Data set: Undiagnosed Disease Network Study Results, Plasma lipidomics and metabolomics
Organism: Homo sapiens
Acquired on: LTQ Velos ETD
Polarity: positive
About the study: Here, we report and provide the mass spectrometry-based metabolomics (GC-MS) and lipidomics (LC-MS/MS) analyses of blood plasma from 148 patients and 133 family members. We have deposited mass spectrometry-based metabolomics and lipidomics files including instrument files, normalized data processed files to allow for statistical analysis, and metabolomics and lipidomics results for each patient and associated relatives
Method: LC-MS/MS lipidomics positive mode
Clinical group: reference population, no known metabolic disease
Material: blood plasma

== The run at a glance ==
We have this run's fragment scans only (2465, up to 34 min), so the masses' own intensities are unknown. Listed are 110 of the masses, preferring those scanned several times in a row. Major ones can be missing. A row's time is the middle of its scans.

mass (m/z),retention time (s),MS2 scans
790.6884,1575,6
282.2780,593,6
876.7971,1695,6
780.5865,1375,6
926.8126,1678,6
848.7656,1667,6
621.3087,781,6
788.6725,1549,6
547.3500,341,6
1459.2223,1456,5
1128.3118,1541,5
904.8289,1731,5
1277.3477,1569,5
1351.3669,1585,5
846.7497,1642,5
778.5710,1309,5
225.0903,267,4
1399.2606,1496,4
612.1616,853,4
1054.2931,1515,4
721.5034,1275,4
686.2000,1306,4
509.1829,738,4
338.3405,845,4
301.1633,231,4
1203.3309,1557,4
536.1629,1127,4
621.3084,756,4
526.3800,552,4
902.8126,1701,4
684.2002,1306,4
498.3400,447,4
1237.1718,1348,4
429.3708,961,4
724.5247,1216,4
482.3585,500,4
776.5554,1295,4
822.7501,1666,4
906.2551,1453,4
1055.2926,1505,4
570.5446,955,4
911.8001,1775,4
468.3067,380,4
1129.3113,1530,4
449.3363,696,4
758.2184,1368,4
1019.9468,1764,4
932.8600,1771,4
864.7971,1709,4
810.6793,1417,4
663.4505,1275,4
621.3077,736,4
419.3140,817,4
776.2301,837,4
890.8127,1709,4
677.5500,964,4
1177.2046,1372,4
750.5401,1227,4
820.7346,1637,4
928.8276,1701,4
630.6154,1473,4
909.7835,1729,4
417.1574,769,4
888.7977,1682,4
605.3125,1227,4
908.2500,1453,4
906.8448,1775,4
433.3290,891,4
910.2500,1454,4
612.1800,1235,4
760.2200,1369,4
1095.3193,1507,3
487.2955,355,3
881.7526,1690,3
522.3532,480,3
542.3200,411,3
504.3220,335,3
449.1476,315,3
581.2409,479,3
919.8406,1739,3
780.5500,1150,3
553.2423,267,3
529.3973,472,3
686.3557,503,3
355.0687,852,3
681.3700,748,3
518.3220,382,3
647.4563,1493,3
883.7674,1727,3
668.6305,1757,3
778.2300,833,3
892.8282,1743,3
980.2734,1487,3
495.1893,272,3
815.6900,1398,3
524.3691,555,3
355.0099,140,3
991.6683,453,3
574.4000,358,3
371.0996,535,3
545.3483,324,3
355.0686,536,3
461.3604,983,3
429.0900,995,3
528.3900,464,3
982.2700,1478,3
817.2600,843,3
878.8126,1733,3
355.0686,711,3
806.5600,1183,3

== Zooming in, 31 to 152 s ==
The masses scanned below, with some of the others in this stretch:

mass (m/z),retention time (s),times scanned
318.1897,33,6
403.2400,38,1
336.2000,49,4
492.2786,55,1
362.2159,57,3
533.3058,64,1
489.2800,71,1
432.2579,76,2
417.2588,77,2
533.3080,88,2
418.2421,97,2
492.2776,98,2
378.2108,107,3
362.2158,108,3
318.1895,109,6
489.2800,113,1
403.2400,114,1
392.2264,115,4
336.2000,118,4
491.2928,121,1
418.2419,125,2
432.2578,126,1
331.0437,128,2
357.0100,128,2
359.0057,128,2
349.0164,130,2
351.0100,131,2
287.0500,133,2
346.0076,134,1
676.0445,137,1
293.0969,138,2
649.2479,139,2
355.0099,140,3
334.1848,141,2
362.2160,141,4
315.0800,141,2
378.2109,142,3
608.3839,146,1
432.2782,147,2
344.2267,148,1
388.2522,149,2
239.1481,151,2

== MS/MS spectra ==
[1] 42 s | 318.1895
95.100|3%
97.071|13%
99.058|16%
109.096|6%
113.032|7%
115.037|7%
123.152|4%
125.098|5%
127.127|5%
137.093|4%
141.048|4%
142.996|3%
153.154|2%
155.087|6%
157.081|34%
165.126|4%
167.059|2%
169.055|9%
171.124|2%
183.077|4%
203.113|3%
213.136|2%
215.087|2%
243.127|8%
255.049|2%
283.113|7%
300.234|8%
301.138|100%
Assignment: The ion is C15H28NO6+. A better scan would help confirm this. Much of the strong signal is not assigned to this ion.

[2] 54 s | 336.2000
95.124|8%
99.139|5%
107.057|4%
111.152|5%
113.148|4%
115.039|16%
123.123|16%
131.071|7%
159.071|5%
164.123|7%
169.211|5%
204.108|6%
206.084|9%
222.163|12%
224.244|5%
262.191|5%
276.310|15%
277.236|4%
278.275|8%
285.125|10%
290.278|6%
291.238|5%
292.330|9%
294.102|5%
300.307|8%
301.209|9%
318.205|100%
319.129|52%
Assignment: Low-mass fragments fit 131.071 C6H11O3+, 115.039 C5H7O3+. No confident formula. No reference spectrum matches.

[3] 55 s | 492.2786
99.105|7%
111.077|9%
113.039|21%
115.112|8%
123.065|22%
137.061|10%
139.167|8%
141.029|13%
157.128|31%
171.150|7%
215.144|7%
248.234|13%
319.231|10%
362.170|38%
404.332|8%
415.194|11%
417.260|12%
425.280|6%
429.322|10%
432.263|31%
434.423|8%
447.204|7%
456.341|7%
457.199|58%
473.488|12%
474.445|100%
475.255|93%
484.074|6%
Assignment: The ion is C23H42NO10+. A better scan would help confirm this.

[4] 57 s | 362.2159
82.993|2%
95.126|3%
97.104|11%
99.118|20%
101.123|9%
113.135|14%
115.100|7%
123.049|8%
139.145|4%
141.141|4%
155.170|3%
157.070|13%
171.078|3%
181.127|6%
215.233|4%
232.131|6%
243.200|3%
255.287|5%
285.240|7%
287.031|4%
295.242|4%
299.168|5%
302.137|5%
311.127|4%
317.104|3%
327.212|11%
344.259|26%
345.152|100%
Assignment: The ion is C17H32NO7+. A better scan would help confirm this. Much of the strong signal is not assigned to this ion.

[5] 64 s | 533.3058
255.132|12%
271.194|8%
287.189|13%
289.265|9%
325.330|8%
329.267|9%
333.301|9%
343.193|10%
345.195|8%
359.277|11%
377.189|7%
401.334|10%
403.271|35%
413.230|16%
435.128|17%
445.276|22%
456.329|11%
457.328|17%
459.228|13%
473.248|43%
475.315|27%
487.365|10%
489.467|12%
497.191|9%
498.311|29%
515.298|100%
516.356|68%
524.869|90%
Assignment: Best ion formula, uncertain: C28H46NaO8+.

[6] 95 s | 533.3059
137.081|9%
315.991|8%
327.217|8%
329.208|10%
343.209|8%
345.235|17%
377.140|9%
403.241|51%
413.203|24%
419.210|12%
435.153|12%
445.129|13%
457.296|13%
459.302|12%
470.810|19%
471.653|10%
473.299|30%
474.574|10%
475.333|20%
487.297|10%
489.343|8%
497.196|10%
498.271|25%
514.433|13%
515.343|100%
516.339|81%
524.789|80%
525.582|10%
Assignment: Mass differences fit H2O + NH3 to 498.271. No confident formula. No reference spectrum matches.

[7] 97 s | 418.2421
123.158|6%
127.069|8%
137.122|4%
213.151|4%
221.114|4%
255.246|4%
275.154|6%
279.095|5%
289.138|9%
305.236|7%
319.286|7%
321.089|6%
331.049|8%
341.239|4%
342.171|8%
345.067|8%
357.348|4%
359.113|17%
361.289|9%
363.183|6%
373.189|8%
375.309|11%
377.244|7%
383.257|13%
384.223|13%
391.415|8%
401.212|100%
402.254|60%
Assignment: Best ion formula, uncertain: C20H36NO8+. A better scan would help confirm this.

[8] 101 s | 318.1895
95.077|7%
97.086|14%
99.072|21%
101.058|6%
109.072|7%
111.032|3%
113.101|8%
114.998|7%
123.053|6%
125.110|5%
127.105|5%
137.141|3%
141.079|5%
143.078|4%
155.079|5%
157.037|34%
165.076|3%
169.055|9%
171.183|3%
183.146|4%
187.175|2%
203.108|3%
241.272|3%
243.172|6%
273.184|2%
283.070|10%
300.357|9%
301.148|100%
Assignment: The ion is C15H28NO6+. A better scan would help confirm this. Much of the strong signal is not assigned to this ion.

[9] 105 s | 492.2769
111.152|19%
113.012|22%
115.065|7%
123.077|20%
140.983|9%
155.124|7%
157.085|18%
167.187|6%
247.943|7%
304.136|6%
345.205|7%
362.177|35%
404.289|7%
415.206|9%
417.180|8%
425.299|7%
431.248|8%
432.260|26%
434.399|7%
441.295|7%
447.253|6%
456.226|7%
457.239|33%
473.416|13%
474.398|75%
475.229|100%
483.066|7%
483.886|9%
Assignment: Best ion formula, uncertain: C23H42NO10+. A better scan would help confirm this.

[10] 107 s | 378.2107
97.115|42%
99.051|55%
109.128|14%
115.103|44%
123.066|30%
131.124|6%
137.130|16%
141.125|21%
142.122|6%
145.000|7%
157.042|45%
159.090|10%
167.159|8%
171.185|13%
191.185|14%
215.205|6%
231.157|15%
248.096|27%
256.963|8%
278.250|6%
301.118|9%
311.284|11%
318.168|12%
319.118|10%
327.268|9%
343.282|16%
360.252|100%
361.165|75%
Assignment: Low-mass fragments fit 171.185 C10H23N2+, 142.122 C8H16NO+, 123.066 C5H7N4+. No confident formula. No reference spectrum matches.

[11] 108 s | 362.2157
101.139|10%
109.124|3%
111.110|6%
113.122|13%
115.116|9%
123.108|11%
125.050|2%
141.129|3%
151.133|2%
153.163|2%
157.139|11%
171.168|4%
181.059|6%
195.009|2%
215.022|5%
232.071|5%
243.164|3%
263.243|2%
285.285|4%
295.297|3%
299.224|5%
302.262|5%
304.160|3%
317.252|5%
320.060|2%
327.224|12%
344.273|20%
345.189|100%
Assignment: Mass differences fit NH3 to 345.189. Likely formula C17H28O7 ([M+NH4]+, ion C17H32NO7+). A better scan would help confirm this. (p = 0.75)

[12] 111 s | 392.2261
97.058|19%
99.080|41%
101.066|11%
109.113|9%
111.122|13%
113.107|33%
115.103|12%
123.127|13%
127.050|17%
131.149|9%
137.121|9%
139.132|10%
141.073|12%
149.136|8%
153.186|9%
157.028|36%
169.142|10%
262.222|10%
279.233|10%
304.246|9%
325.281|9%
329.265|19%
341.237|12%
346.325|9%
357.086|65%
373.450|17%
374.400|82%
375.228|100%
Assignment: Low-mass fragments fit 127.050 C5H7N2O2+, 113.107 C6H13N2+, 99.080 C6H11O+. No confident formula. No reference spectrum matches.

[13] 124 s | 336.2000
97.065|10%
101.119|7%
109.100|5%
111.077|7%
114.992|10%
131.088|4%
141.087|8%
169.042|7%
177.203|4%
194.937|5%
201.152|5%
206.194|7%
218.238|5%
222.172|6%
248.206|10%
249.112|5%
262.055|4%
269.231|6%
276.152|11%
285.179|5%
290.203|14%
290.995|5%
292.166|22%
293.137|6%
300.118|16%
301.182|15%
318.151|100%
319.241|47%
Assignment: Low-mass fragments fit 109.100 C8H13+, 97.065 C6H9O+. No confident formula. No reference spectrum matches.

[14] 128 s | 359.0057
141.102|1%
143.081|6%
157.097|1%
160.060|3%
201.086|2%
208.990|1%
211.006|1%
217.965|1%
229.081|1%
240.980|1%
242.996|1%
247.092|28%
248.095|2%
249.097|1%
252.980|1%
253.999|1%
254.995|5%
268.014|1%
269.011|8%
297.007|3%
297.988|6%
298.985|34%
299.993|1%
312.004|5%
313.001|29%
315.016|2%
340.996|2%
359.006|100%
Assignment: Mass differences fit CH2O2 to 313.001, C2H4O2 to 298.985. Low-mass fragments fit 143.081 C6H11N2O2+. No confident formula. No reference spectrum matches.

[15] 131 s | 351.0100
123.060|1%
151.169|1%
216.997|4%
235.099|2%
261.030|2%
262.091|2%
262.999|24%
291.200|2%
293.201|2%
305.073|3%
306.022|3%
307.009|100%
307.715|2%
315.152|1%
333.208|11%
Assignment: Likely iron adduct ion: FeC12H16O7Na+. A better scan would help confirm this. (p = 0.76)

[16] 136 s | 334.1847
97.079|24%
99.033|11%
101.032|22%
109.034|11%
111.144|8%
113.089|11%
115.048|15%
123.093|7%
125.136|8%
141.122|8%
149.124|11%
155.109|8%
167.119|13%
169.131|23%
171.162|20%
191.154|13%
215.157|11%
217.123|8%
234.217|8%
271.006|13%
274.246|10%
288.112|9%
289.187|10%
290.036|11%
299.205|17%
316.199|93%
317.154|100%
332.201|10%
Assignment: The ion is C15H28NO7+. A better scan would help confirm this.

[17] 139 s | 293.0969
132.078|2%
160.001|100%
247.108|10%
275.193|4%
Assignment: The ion is C10H17N2O8+. A better scan would help confirm this.

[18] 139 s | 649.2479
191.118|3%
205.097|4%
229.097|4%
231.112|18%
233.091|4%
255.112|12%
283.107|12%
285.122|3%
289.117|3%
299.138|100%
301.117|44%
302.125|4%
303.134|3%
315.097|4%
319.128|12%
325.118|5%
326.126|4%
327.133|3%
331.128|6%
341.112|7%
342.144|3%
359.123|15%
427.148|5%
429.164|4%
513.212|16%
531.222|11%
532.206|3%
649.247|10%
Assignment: Tentative formulas, best first: C33H37N4O10+, score 0.23. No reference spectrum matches.

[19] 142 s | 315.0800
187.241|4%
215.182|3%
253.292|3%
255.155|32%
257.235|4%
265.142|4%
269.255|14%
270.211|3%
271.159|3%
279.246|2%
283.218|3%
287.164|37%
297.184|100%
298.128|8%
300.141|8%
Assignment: Best ion formula, uncertain: C10H16N2NaO8+. Another ion of the same compound would help confirm this.

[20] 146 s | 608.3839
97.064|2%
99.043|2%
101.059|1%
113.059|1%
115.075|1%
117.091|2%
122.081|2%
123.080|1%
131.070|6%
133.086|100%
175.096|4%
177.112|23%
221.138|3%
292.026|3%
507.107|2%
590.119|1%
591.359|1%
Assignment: C26H54O14, seen as [M+NH4]+; assigned to HO-PEG13-OH, OCCOCCOCCOCCOCCOCCOCCOCCOCCOCCOCCOCCOCCO. (p = 0.92). Class: Organooxygen compounds.
Chance of each structure for C26H54O14 [M+NH4]+: 92% HO-PEG13-OH, OCCOCCOCCOCCOCCOCCOCCOCCOCCOCCOCCOCCOCCO; 8% not listed

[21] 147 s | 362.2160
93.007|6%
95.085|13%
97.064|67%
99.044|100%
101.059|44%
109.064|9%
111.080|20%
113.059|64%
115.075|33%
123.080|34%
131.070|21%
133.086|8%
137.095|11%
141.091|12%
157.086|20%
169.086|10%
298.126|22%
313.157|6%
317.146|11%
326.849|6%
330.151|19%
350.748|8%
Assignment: Likely formula C17H28O7 ([M+NH4]+, ion C17H32NO7+). (p = 0.78)

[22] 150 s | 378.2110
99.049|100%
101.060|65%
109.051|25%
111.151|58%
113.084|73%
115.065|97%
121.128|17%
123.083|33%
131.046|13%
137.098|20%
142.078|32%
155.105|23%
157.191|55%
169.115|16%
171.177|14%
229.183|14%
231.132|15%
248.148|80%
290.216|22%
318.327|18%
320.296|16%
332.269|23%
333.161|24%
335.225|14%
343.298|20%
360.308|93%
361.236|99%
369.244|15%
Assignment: Best ion formula, uncertain: C17H32NO8+. Another ion of the same compound would help confirm this.

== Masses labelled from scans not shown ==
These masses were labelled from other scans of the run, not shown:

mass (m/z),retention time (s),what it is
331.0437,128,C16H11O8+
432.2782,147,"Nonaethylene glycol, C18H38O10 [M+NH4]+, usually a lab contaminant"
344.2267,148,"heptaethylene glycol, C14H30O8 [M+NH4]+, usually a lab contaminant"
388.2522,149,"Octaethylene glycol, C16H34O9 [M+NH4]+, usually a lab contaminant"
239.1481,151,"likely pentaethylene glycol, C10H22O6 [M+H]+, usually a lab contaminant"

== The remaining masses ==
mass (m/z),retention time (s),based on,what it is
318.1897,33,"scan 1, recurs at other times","probably C15H28NO6+ (the spectrum may be mixed) (perhaps background, or a peak's tail)"
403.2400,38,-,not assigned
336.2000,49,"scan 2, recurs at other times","not assigned (perhaps background, or a peak's tail)"
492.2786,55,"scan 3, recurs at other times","probably C23H42NO10+ (perhaps background, or a peak's tail)"
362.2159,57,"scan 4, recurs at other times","probably C17H32NO7+ (the spectrum may be mixed) (perhaps background, or a peak's tail)"
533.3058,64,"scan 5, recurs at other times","tentatively C28H46NaO8+ (perhaps background, or a peak's tail)"
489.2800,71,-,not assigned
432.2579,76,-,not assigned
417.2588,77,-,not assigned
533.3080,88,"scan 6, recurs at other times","not assigned (perhaps background, or a peak's tail)"
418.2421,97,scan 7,tentatively C20H36NO8+
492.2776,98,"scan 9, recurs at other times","tentatively C23H42NO10+ (perhaps background, or a peak's tail)"
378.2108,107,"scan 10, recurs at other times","not assigned (perhaps background, or a peak's tail)"
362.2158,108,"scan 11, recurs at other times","probably C17H28O7 [M+NH4]+ (perhaps background, or a peak's tail)"
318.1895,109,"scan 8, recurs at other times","probably C15H28NO6+ (the spectrum may be mixed) (perhaps background, or a peak's tail)"
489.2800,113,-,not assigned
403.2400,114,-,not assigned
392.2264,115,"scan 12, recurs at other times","not assigned (perhaps background, or a peak's tail)"
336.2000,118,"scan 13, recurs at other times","not assigned (perhaps background, or a peak's tail)"
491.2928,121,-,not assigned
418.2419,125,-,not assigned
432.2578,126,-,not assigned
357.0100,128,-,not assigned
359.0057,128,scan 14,not assigned
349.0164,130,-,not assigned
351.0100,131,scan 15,probably an iron adduct ion
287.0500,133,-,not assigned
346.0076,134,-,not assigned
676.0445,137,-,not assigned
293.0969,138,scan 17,probably C10H17N2O8+
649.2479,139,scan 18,not assigned
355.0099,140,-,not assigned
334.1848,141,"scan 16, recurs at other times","probably C15H28NO7+ (perhaps background, or a peak's tail)"
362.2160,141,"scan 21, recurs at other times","probably C17H28O7 [M+NH4]+ (perhaps background, or a peak's tail)"
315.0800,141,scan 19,tentatively C10H16N2NaO8+
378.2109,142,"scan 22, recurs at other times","tentatively C17H32NO8+ (perhaps background, or a peak's tail)"
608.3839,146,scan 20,"HO-PEG13-OH, C26H54O14 [M+NH4]+, usually a lab contaminant"